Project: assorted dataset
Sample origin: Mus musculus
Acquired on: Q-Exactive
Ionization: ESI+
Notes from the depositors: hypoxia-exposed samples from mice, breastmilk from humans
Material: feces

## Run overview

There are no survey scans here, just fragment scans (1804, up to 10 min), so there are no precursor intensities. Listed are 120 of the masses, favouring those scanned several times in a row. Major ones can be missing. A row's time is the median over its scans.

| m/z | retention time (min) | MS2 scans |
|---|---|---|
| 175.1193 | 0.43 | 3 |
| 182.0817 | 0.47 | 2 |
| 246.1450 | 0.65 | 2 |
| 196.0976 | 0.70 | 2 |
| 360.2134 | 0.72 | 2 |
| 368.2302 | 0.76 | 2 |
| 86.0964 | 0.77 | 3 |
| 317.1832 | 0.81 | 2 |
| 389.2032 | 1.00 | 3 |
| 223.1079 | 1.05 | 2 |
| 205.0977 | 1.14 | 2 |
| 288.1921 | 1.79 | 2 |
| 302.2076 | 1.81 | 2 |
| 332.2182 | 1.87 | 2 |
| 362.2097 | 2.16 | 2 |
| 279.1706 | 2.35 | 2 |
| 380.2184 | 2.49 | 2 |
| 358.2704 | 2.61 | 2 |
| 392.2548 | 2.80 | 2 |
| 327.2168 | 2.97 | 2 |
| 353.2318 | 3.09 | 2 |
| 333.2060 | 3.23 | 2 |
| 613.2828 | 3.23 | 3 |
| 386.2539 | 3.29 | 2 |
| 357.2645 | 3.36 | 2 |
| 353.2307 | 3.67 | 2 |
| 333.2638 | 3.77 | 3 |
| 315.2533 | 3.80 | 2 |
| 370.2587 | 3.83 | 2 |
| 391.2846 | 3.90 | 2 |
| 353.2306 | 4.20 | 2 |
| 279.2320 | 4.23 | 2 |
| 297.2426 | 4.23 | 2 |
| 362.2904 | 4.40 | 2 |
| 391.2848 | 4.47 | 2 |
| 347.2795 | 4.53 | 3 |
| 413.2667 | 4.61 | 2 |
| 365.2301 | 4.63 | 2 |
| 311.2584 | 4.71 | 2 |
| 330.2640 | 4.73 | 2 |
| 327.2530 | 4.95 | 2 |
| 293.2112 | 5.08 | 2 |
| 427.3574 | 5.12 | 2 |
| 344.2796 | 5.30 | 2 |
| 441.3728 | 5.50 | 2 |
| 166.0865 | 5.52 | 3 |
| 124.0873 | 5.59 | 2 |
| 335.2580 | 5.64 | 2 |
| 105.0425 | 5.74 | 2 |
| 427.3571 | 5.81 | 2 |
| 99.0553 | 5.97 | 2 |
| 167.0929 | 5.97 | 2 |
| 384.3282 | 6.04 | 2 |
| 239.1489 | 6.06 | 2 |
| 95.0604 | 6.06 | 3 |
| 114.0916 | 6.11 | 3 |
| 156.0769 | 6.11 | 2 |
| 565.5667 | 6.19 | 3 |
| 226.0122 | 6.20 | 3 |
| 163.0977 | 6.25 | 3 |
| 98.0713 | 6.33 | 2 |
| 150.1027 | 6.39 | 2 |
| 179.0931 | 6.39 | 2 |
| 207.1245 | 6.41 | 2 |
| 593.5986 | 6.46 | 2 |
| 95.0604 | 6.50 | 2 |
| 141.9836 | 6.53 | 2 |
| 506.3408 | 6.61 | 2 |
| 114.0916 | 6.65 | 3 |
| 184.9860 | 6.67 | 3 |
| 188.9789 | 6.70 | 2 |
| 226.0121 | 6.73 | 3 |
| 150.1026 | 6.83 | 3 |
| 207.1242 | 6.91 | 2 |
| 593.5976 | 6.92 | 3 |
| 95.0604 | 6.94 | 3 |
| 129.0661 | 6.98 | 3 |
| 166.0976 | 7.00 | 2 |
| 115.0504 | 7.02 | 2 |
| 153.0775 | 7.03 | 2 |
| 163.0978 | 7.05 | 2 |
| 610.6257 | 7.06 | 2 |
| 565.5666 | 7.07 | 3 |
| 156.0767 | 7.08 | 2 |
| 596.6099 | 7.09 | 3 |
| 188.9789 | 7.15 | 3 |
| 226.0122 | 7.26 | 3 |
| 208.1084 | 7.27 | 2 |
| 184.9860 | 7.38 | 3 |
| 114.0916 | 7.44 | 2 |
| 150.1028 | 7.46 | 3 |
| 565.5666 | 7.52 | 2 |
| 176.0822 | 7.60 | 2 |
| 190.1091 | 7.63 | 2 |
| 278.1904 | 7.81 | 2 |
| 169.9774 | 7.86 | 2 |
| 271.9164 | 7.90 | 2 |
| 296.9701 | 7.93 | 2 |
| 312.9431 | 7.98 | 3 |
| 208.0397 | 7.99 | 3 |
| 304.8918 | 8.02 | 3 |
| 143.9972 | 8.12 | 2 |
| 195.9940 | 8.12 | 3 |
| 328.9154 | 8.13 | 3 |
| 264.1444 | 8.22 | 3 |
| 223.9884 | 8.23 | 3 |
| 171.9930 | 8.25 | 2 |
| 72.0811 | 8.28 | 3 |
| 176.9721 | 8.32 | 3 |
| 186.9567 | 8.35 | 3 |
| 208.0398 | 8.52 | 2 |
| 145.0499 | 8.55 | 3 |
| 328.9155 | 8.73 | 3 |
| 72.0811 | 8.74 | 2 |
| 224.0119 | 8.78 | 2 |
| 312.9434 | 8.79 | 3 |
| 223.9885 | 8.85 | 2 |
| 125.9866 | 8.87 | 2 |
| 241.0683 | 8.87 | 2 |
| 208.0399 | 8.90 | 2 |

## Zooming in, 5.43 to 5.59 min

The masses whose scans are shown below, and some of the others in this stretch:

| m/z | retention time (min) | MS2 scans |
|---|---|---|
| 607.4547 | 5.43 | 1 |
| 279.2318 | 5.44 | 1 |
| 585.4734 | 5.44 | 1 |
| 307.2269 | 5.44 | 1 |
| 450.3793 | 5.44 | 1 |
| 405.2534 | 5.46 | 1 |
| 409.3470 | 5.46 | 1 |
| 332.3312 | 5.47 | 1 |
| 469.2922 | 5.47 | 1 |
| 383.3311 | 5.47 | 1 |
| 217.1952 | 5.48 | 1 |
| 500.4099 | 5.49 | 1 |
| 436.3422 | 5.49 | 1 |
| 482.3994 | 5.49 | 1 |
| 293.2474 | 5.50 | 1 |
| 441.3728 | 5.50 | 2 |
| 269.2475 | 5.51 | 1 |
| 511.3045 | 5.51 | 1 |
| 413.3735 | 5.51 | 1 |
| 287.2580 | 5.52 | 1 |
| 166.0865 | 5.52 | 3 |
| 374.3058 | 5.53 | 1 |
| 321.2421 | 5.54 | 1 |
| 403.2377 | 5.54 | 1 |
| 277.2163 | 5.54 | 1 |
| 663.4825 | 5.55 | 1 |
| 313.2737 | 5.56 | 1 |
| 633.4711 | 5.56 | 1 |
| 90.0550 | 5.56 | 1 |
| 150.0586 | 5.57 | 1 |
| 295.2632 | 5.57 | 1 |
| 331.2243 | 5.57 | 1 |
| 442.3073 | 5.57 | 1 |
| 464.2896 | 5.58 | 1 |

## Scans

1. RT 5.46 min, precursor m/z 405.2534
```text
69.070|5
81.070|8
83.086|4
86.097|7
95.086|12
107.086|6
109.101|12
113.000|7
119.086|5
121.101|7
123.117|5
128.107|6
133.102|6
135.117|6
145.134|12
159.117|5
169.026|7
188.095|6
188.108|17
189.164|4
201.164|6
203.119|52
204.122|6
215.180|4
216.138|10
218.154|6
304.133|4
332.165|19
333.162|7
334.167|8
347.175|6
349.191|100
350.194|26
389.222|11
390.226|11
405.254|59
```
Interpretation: Formula candidates: C18H37N4O4S+, score 0.51; C26H33N2O2+, score 0.48. Top candidate: [M+H]+ of C18H36N4O4S. Assuming C18H37N4O4S+: fragment formulas: 389.222 C17H33N4O4S+, 349.191 C14H29N4O4S+, 347.175 C14H27N4O4S+, 332.165 C14H26N3O4S+, 304.133 C12H22N3O4S+, 218.154 C14H20NO+, 216.138 C14H18NO+, 215.180 C16H23+, 203.119 C12H15N2O+, 201.164 C15H21+, 189.164 C14H21+, 188.108 C12H14NO+, 159.117 C12H15+, 145.134 C7H17N2O+, 135.117 C10H15+, 133.102 C10H13+, 128.107 C7H14NO+, 123.117 C9H15+, 119.086 C9H11+, 109.101 C8H13+, 107.086 C8H11+, 95.086 C7H11+, 86.097 C5H12N+, 83.086 C6H11+, 81.070 C6H9+, 69.070 C5H9+. Losses from the precursor: C4H8 to 349.191.

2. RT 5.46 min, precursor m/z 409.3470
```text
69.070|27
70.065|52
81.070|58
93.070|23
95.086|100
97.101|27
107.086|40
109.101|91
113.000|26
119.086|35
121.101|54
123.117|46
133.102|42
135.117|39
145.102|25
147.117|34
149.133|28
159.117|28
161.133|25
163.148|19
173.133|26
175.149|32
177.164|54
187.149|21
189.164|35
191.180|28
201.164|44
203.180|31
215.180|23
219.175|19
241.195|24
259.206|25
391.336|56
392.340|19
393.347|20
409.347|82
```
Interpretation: Losses from the precursor: H2O to 391.336. Small ions: 173.133 C13H17+, 163.148 C12H19+, 161.133 C12H17+, 159.117 C12H15+, 149.133 C11H17+, 147.117 C11H15+, 145.102 C11H13+, 135.117 C10H15+, 133.102 C10H13+, 123.117 C9H15+, 119.086 C9H11+, 109.101 C8H13+, 107.086 C8H11+, 97.101 C7H13+, 95.086 C7H11+, 93.070 C7H9+, 81.070 C6H9+, 70.065 C4H8N+, 69.070 C5H9+. Often a marker: 70.065 (proline immonium); isomers are possible.

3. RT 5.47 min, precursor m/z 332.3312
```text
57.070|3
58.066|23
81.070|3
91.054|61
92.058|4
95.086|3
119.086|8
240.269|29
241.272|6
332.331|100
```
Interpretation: Benzyl-dimethyl-tetradecylammonium, CCCCCCCCCCCCCC[N+](C)(C)Cc1ccccc1 or a close isomer (C23H42N, [M]+). Likely class: Benzene and substituted derivatives.
Peaks: 57.070 = C4H9+; 58.066 = C3H8N+; 81.070 = C6H9+; 91.054 = C7H7+; 95.086 = C7H11+; 119.086 = C9H11+; 240.269 = C16H34N+ (loss of C7H8); 332.331 = C23H42N+ (precursor)

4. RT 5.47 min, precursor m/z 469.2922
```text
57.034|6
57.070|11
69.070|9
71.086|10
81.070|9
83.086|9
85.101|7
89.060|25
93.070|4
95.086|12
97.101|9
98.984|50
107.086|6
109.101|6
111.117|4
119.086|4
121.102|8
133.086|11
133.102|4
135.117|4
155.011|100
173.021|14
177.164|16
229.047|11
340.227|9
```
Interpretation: Tentatively the lipid LPG O-16:1 (C22H45O8P, [M+H]+).
Peaks: 57.034 = C3H5O+; 57.070 = C4H9+; 69.070 = C5H9+; 71.086 = C5H11+; 81.070 = C6H9+; 83.086 = C6H11+; 85.101 = C6H13+; 89.060 = C4H9O2+; 93.070 = C7H9+; 95.086 = C7H11+; 97.101 = C7H13+; 98.984 = H4O4P+; 107.086 = C8H11+; 109.101 = C8H13+; 111.117 = C8H15+; 119.086 = C9H11+; 133.086 = C6H13O3+; 133.102 = C10H13+; 135.117 = C10H15+; 155.011 = C3H8O5P+; 173.021 = C3H10O6P+; 177.164 = C13H21+; 229.047 = C6H14O7P+

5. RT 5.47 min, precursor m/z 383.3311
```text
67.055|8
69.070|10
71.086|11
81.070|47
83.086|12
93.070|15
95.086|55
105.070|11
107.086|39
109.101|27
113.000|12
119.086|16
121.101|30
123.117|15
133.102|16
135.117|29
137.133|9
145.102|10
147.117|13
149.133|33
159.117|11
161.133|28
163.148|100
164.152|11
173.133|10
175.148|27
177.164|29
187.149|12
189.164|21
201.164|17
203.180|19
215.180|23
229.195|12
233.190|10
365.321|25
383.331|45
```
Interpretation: Composition C27H43O+; not identified further.
Peaks: 67.055 = C5H7+; 69.070 = C5H9+; 71.086 = C5H11+; 81.070 = C6H9+; 83.086 = C6H11+; 93.070 = C7H9+; 95.086 = C7H11+; 105.070 = C8H9+; 107.086 = C8H11+; 109.101 = C8H13+; 119.086 = C9H11+; 123.117 = C9H15+; 133.102 = C10H13+; 135.117 = C10H15+; 137.133 = C10H17+; 145.102 = C11H13+; 147.117 = C11H15+; 149.133 = C11H17+; 159.117 = C12H15+; 161.133 = C12H17+; 163.148 = C12H19+; 173.133 = C13H17+; 175.148 = C13H19+; 177.164 = C13H21+; 187.149 = C14H19+; 189.164 = C14H21+; 201.164 = C15H21+; 203.180 = C15H23+; 215.180 = C16H23+; 229.195 = C17H25+; 233.190 = C16H25O+; 365.321 = C27H41+ (loss of H2O); 383.331 = C27H43O+ (precursor)

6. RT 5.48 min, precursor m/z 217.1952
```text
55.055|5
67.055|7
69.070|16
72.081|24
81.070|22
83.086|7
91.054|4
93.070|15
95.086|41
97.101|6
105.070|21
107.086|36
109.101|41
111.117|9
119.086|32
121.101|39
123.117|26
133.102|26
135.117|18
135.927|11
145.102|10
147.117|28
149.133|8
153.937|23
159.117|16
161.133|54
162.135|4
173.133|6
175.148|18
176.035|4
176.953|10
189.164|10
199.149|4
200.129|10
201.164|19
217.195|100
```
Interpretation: Composition C16H25+; not identified further.
Peaks: 55.055 = C4H7+; 67.055 = C5H7+; 69.070 = C5H9+; 81.070 = C6H9+; 83.086 = C6H11+; 91.054 = C7H7+; 93.070 = C7H9+; 95.086 = C7H11+; 97.101 = C7H13+; 105.070 = C8H9+; 107.086 = C8H11+; 109.101 = C8H13+; 111.117 = C8H15+; 119.086 = C9H11+ (loss of C7H14); 123.117 = C9H15+ (loss of C7H10); 133.102 = C10H13+ (loss of C6H12); 135.117 = C10H15+ (loss of C6H10); 145.102 = C11H13+ (loss of C5H12); 147.117 = C11H15+ (loss of C5H10); 149.133 = C11H17+ (loss of C5H8); 159.117 = C12H15+ (loss of C4H10); 161.133 = C12H17+ (loss of C4H8); 173.133 = C13H17+ (loss of C3H8); 175.148 = C13H19+ (loss of C3H6); 189.164 = C14H21+ (loss of C2H4); 201.164 = C15H21+ (loss of CH4); 217.195 = C16H25+ (precursor)

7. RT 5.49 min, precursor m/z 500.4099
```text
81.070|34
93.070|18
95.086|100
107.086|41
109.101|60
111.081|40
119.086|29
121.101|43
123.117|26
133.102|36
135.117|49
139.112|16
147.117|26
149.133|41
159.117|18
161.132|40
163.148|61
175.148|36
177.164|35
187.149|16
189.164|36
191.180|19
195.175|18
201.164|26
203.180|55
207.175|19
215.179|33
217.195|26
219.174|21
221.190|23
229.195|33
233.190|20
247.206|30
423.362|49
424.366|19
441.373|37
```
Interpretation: Ion formula probably C32H54NO3+.
Peaks: 81.070 = C6H9+; 93.070 = C7H9+; 95.086 = C7H11+; 107.086 = C8H11+; 109.101 = C8H13+; 111.081 = C7H11O+; 119.086 = C9H11+; 123.117 = C9H15+; 133.102 = C10H13+; 135.117 = C10H15+; 139.112 = C9H15O+; 147.117 = C11H15+; 149.133 = C11H17+; 159.117 = C12H15+; 161.132 = C12H17+; 163.148 = C12H19+; 175.148 = C13H19+; 177.164 = C13H21+; 187.149 = C14H19+; 189.164 = C14H21+; 191.180 = C14H23+; 195.175 = C13H23O+; 201.164 = C15H21+; 203.180 = C15H23+; 207.175 = C14H23O+; 215.179 = C16H23+; 217.195 = C16H25+; 219.174 = C15H23O+; 221.190 = C15H25O+; 229.195 = C17H25+; 233.190 = C16H25O+; 247.206 = C17H27O+; 423.362 = C30H47O+ (loss of C2H7NO2); 441.373 = C30H49O2+ (loss of C2H5NO)

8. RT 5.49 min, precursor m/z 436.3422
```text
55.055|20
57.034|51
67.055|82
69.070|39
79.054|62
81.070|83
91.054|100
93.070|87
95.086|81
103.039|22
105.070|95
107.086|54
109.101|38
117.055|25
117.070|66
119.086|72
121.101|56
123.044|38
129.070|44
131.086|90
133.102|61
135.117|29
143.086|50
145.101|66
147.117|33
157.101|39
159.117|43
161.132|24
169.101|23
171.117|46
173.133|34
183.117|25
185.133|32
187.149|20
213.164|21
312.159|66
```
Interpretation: Composition C26H46NO4+; not identified further.
Peaks: 55.055 = C4H7+; 57.034 = C3H5O+; 67.055 = C5H7+; 69.070 = C5H9+; 79.054 = C6H7+; 81.070 = C6H9+; 91.054 = C7H7+; 93.070 = C7H9+; 95.086 = C7H11+; 103.039 = C4H7O3+; 105.070 = C8H9+; 107.086 = C8H11+; 109.101 = C8H13+; 117.055 = C5H9O3+; 117.070 = C9H9+; 119.086 = C9H11+; 123.044 = C7H7O2+; 129.070 = C10H9+; 131.086 = C10H11+; 133.102 = C10H13+; 135.117 = C10H15+; 143.086 = C11H11+; 145.101 = C11H13+; 147.117 = C11H15+; 157.101 = C12H13+; 159.117 = C12H15+; 161.132 = C12H17+; 169.101 = C13H13+; 171.117 = C13H15+; 173.133 = C13H17+; 183.117 = C14H15+; 185.133 = C14H17+; 187.149 = C14H19+; 213.164 = C16H21+

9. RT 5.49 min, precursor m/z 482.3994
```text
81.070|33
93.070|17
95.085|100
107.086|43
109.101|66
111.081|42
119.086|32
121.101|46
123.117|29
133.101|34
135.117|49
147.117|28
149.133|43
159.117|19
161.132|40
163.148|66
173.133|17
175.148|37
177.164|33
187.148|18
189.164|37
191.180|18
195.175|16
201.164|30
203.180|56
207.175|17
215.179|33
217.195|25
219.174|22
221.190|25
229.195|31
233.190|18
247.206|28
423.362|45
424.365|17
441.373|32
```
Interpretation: Composition C32H52NO2+; not identified further. This ion alone may not settle the call.
Peaks: 81.070 = C6H9+; 93.070 = C7H9+; 95.085 = C7H11+; 107.086 = C8H11+; 109.101 = C8H13+; 111.081 = C7H11O+; 119.086 = C9H11+; 123.117 = C9H15+; 133.101 = C10H13+; 135.117 = C10H15+; 147.117 = C11H15+; 149.133 = C11H17+; 159.117 = C12H15+; 161.132 = C12H17+; 163.148 = C12H19+; 173.133 = C13H17+; 175.148 = C13H19+; 177.164 = C13H21+; 187.148 = C14H19+; 189.164 = C14H21+; 191.180 = C14H23+; 195.175 = C13H23O+; 201.164 = C15H21+; 203.180 = C15H23+; 207.175 = C14H23O+; 215.179 = C16H23+; 217.195 = C16H25+; 219.174 = C15H23O+; 221.190 = C15H25O+; 229.195 = C17H25+; 233.190 = C16H25O+; 247.206 = C17H27O+; 423.362 = C30H47O+ (loss of C2H5NO); 441.373 = C30H49O2+ (loss of C2H3N)

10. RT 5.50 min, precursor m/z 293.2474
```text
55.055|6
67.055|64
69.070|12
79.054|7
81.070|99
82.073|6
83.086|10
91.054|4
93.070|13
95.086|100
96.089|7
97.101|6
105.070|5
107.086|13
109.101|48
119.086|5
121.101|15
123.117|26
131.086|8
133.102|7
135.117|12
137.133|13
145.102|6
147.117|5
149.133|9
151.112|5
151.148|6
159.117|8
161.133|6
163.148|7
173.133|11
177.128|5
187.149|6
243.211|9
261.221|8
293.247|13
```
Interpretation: Tentatively the lipid FA 18:3 methyl ester (C19H32O2, [M+H]+).
Peaks: 55.055 = C4H7+; 67.055 = C5H7+; 69.070 = C5H9+; 79.054 = C6H7+; 81.070 = C6H9+; 83.086 = C6H11+; 91.054 = C7H7+; 93.070 = C7H9+; 95.086 = C7H11+; 97.101 = C7H13+; 105.070 = C8H9+; 107.086 = C8H11+; 109.101 = C8H13+; 119.086 = C9H11+; 123.117 = C9H15+; 131.086 = C10H11+; 133.102 = C10H13+; 135.117 = C10H15+; 137.133 = C10H17+; 145.102 = C11H13+; 147.117 = C11H15+; 149.133 = C11H17+; 151.112 = C10H15O+; 151.148 = C11H19+; 159.117 = C12H15+; 161.133 = C12H17+; 163.148 = C12H19+; 177.128 = C12H17O+; 243.211 = C18H27+; 261.221 = C18H29O+ (loss of CH4O); 293.247 = C19H33O2+ (precursor)

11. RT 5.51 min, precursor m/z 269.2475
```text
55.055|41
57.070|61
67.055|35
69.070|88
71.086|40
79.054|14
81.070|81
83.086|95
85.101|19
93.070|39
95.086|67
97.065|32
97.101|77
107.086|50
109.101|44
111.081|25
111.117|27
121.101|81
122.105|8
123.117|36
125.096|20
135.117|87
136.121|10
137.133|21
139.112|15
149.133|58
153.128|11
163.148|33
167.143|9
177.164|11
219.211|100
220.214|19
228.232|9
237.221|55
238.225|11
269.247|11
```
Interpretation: Composition C17H33O2+; not identified further. Likely class: Fatty Acyls.
Peaks: 55.055 = C4H7+; 57.070 = C4H9+; 67.055 = C5H7+; 69.070 = C5H9+; 71.086 = C5H11+; 79.054 = C6H7+; 81.070 = C6H9+; 83.086 = C6H11+; 85.101 = C6H13+; 93.070 = C7H9+; 95.086 = C7H11+; 97.065 = C6H9O+; 97.101 = C7H13+; 107.086 = C8H11+; 109.101 = C8H13+; 111.081 = C7H11O+; 111.117 = C8H15+; 123.117 = C9H15+; 125.096 = C8H13O+; 135.117 = C10H15+; 137.133 = C10H17+; 139.112 = C9H15O+; 153.128 = C10H17O+; 167.143 = C11H19O+; 219.211 = C16H27+; 237.221 = C16H29O+ (loss of CH4O); 269.247 = C17H33O2+ (precursor)
Possible structures for C17H34O3 [M+H-H2O]+ (probability): methyl 7-hydroxyhexadecanoate, CCCCCCCCCC(O)CCCCCC(=O)OC: 7%; methyl 10-hydroxyhexadecanoate, CCCCCCC(O)CCCCCCCCC(=O)OC: 7%; methyl 8-hydroxyhexadecanoate, CCCCCCCCC(O)CCCCCCC(=O)OC: 6%; methyl 6-hydroxyhexadecanoate, CCCCCCCCCCC(O)CCCCC(=O)OC: 5%; methyl 9-hydroxyhexadecanoate, CCCCCCCC(O)CCCCCCCC(=O)OC: 3%; none of these: 72%

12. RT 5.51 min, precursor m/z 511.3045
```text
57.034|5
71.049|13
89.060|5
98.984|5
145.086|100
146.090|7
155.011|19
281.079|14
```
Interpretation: Ion formula probably C24H48O9P+.
Peaks: 57.034 = C3H5O+; 71.049 = C4H7O+; 89.060 = C4H9O2+; 98.984 = H4O4P+; 145.086 = C7H13O3+; 155.011 = C3H8O5P+; 281.079 = C10H18O7P+

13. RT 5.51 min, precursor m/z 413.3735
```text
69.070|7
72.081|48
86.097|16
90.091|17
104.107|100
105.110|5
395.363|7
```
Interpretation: Formula C24H48N2O3 ([M+H]+), rings plus double bonds: 2. No structure assigned.
Peaks: 69.070 = C5H9+; 72.081 = C4H10N+; 86.097 = C5H12N+; 90.091 = C4H12NO+; 104.107 = C5H14NO+; 395.363 = C24H47N2O2+ (loss of H2O)

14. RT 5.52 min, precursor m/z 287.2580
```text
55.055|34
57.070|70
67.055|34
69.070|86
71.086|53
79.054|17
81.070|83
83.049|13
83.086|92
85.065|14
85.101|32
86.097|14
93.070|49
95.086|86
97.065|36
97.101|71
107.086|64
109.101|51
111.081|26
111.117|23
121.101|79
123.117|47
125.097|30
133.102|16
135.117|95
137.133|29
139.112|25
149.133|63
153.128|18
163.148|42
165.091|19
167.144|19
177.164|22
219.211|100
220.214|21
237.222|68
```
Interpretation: Small ions: 111.117 C8H15+, 97.101 C7H13+, 86.097 C5H12N+, 85.101 C6H13+, 85.065 C5H9O+, 83.086 C6H11+, 83.049 C5H7O+, 81.070 C6H9+, 79.054 C6H7+, 71.086 C5H11+, 69.070 C5H9+, 67.055 C5H7+, 57.070 C4H9+, 55.055 C4H7+.

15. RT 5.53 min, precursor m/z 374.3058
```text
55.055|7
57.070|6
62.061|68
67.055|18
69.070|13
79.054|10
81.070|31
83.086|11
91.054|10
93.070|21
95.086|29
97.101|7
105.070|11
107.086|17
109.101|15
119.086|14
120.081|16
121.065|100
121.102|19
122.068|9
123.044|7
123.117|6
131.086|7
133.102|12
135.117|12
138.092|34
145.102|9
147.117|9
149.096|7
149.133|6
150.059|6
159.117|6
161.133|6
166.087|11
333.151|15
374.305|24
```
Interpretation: [M+H]+ of NAE 22:5, C24H39NO2 (rule-based lipid annotation).
Peaks: 55.055 = C4H7+; 57.070 = C4H9+; 62.061 = C2H8NO+; 67.055 = C5H7+; 69.070 = C5H9+; 79.054 = C6H7+; 81.070 = C6H9+; 83.086 = C6H11+; 91.054 = C7H7+; 93.070 = C7H9+; 95.086 = C7H11+; 97.101 = C7H13+; 105.070 = C8H9+; 107.086 = C8H11+; 109.101 = C8H13+; 119.086 = C9H11+; 120.081 = C8H10N+; 121.065 = C8H9O+; 123.044 = C7H7O2+; 123.117 = C9H15+; 131.086 = C10H11+; 133.102 = C10H13+; 135.117 = C10H15+; 138.092 = C8H12NO+; 145.102 = C11H13+; 147.117 = C11H15+; 149.096 = C10H13O+; 149.133 = C11H17+; 159.117 = C12H15+; 161.133 = C12H17+; 166.087 = C9H12NO2+; 374.305 = C24H40NO2+ (precursor)

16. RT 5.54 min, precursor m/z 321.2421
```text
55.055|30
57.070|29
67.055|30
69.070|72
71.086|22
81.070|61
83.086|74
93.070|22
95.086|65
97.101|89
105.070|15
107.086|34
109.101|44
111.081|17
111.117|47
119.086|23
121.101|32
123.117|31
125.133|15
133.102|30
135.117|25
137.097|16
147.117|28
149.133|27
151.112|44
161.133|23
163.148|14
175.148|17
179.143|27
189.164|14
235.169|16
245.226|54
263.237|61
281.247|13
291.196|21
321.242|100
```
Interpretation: Ion formula probably C20H33O3+.
Peaks: 55.055 = C4H7+; 57.070 = C4H9+; 67.055 = C5H7+; 69.070 = C5H9+; 71.086 = C5H11+; 81.070 = C6H9+; 83.086 = C6H11+; 93.070 = C7H9+; 95.086 = C7H11+; 97.101 = C7H13+; 105.070 = C8H9+; 107.086 = C8H11+; 109.101 = C8H13+; 111.081 = C7H11O+; 111.117 = C8H15+; 119.086 = C9H11+; 123.117 = C9H15+; 125.133 = C9H17+; 133.102 = C10H13+; 135.117 = C10H15+; 137.097 = C9H13O+; 147.117 = C11H15+; 149.133 = C11H17+; 151.112 = C10H15O+; 161.133 = C12H17+; 163.148 = C12H19+; 175.148 = C13H19+; 179.143 = C12H19O+; 189.164 = C14H21+; 235.169 = C15H23O2+ (loss of C5H10O); 245.226 = C18H29+ (loss of C2H4O3); 263.237 = C18H31O+ (loss of C2H2O2); 291.196 = C18H27O3+ (loss of C2H6); 321.242 = C20H33O3+ (precursor)

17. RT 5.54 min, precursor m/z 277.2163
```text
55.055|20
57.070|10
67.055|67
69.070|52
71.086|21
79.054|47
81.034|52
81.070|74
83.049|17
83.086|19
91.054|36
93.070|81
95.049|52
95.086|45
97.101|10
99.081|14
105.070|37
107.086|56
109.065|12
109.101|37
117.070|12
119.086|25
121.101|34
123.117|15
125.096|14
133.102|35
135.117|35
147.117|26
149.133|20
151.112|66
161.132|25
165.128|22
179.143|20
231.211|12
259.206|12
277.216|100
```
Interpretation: Composition C18H29O2+; not identified further. Possibly formed in the source.
Peaks: 55.055 = C4H7+; 57.070 = C4H9+; 67.055 = C5H7+; 69.070 = C5H9+; 71.086 = C5H11+; 79.054 = C6H7+; 81.034 = C5H5O+; 81.070 = C6H9+; 83.049 = C5H7O+; 83.086 = C6H11+; 91.054 = C7H7+; 93.070 = C7H9+; 95.049 = C6H7O+; 95.086 = C7H11+; 97.101 = C7H13+; 99.081 = C6H11O+; 105.070 = C8H9+; 107.086 = C8H11+; 109.065 = C7H9O+; 109.101 = C8H13+; 117.070 = C9H9+; 119.086 = C9H11+; 123.117 = C9H15+; 125.096 = C8H13O+; 133.102 = C10H13+; 135.117 = C10H15+; 147.117 = C11H15+; 149.133 = C11H17+; 151.112 = C10H15O+; 161.132 = C12H17+; 165.128 = C11H17O+; 179.143 = C12H19O+ (loss of C6H10O); 231.211 = C17H27+ (loss of CH2O2); 259.206 = C18H27O+ (loss of H2O); 277.216 = C18H29O2+ (precursor)

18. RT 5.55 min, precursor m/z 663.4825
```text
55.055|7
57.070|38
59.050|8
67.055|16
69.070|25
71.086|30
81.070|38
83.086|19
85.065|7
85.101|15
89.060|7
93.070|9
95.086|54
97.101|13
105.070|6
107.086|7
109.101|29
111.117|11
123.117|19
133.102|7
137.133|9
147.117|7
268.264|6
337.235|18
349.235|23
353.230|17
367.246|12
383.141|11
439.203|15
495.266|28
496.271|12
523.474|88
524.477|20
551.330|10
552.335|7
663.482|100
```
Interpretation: Ion formula probably C37H68NaO8+. This ion alone may not settle the call.
Peaks: 55.055 = C4H7+; 57.070 = C4H9+; 59.050 = C3H7O+; 67.055 = C5H7+; 69.070 = C5H9+; 71.086 = C5H11+; 81.070 = C6H9+; 83.086 = C6H11+; 85.065 = C5H9O+; 85.101 = C6H13+; 93.070 = C7H9+; 95.086 = C7H11+; 97.101 = C7H13+; 105.070 = C8H9+; 107.086 = C8H11+; 109.101 = C8H13+; 111.117 = C8H15+; 123.117 = C9H15+; 133.102 = C10H13+; 137.133 = C10H17+; 147.117 = C11H15+; 337.235 = C18H34NaO4+; 349.235 = C19H34NaO4+; 353.230 = C18H34NaO5+; 367.246 = C19H36NaO5+; 523.474 = C33H63O4+; 663.482 = C37H68NaO8+ (precursor)

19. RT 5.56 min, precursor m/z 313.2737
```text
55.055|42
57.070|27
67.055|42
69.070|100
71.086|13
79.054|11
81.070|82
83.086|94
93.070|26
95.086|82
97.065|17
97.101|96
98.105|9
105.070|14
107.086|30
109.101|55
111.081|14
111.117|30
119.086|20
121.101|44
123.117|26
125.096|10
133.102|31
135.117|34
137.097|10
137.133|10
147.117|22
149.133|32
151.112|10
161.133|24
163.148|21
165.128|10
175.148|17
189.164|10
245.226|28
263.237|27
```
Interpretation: Composition C19H37O3+; not identified further. Likely class: Fatty Acyls.
Peaks: 55.055 = C4H7+; 57.070 = C4H9+; 67.055 = C5H7+; 69.070 = C5H9+; 71.086 = C5H11+; 79.054 = C6H7+; 81.070 = C6H9+; 83.086 = C6H11+; 93.070 = C7H9+; 95.086 = C7H11+; 97.065 = C6H9O+; 97.101 = C7H13+; 105.070 = C8H9+; 107.086 = C8H11+; 109.101 = C8H13+; 111.081 = C7H11O+; 111.117 = C8H15+; 119.086 = C9H11+; 123.117 = C9H15+; 125.096 = C8H13O+; 133.102 = C10H13+; 135.117 = C10H15+; 137.097 = C9H13O+; 137.133 = C10H17+; 147.117 = C11H15+; 149.133 = C11H17+; 151.112 = C10H15O+; 161.133 = C12H17+; 163.148 = C12H19+; 165.128 = C11H17O+; 245.226 = C18H29+; 263.237 = C18H31O+

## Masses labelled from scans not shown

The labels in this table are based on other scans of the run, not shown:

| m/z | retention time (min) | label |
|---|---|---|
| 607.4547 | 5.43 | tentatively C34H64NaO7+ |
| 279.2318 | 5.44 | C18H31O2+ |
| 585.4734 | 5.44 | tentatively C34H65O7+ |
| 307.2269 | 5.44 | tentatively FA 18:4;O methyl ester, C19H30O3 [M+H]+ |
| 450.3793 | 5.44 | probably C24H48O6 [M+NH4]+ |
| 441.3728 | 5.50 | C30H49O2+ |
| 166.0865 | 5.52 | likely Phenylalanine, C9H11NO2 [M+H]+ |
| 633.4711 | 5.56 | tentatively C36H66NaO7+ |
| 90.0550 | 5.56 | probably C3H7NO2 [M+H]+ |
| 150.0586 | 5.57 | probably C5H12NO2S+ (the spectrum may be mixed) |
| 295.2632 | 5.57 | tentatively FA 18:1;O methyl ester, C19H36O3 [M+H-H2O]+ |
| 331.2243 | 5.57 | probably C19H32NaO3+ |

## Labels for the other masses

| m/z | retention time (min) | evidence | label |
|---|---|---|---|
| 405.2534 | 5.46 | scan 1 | not assigned |
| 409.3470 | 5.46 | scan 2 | not assigned |
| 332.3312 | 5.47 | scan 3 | Benzyl-dimethyl-tetradecylammonium or an isomer, C23H42N [M]+, usually a lab contaminant |
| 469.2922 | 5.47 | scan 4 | tentatively LPG O-16:1, C22H45O8P [M+H]+ |
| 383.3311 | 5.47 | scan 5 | C27H43O+ |
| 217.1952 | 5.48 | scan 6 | C16H25+ |
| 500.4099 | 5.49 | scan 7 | tentatively C32H54NO3+ |
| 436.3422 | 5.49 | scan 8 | C26H46NO4+ |
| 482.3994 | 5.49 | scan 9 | probably C32H52NO2+ |
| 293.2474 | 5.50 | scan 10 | tentatively FA 18:3 methyl ester, C19H32O2 [M+H]+ |
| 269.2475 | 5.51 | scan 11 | C17H33O2+ |
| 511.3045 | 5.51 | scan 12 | tentatively C24H48O9P+ |
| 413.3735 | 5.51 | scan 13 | probably C24H48N2O3 [M+H]+ |
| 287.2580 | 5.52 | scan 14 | not assigned |
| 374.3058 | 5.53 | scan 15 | NAE 22:5, C24H39NO2 [M+H]+ |
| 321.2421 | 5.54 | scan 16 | tentatively C20H33O3+ |
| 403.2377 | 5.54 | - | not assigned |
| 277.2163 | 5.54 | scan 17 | C18H29O2+ |
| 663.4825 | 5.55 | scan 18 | tentatively C37H68NaO8+ |
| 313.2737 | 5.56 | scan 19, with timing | probably [M+H]+ of the molecule that gives 295.2632 (tentatively FA 18:1;O methyl ester) |
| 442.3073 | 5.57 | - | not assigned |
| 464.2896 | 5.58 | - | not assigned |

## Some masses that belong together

- At 5.57 min, 2 masses probably come from one molecule, tentatively FA 18:1;O methyl ester (C19H36O3): 295.2632 [M+H-H2O]+ and 313.2737 [M+H]+.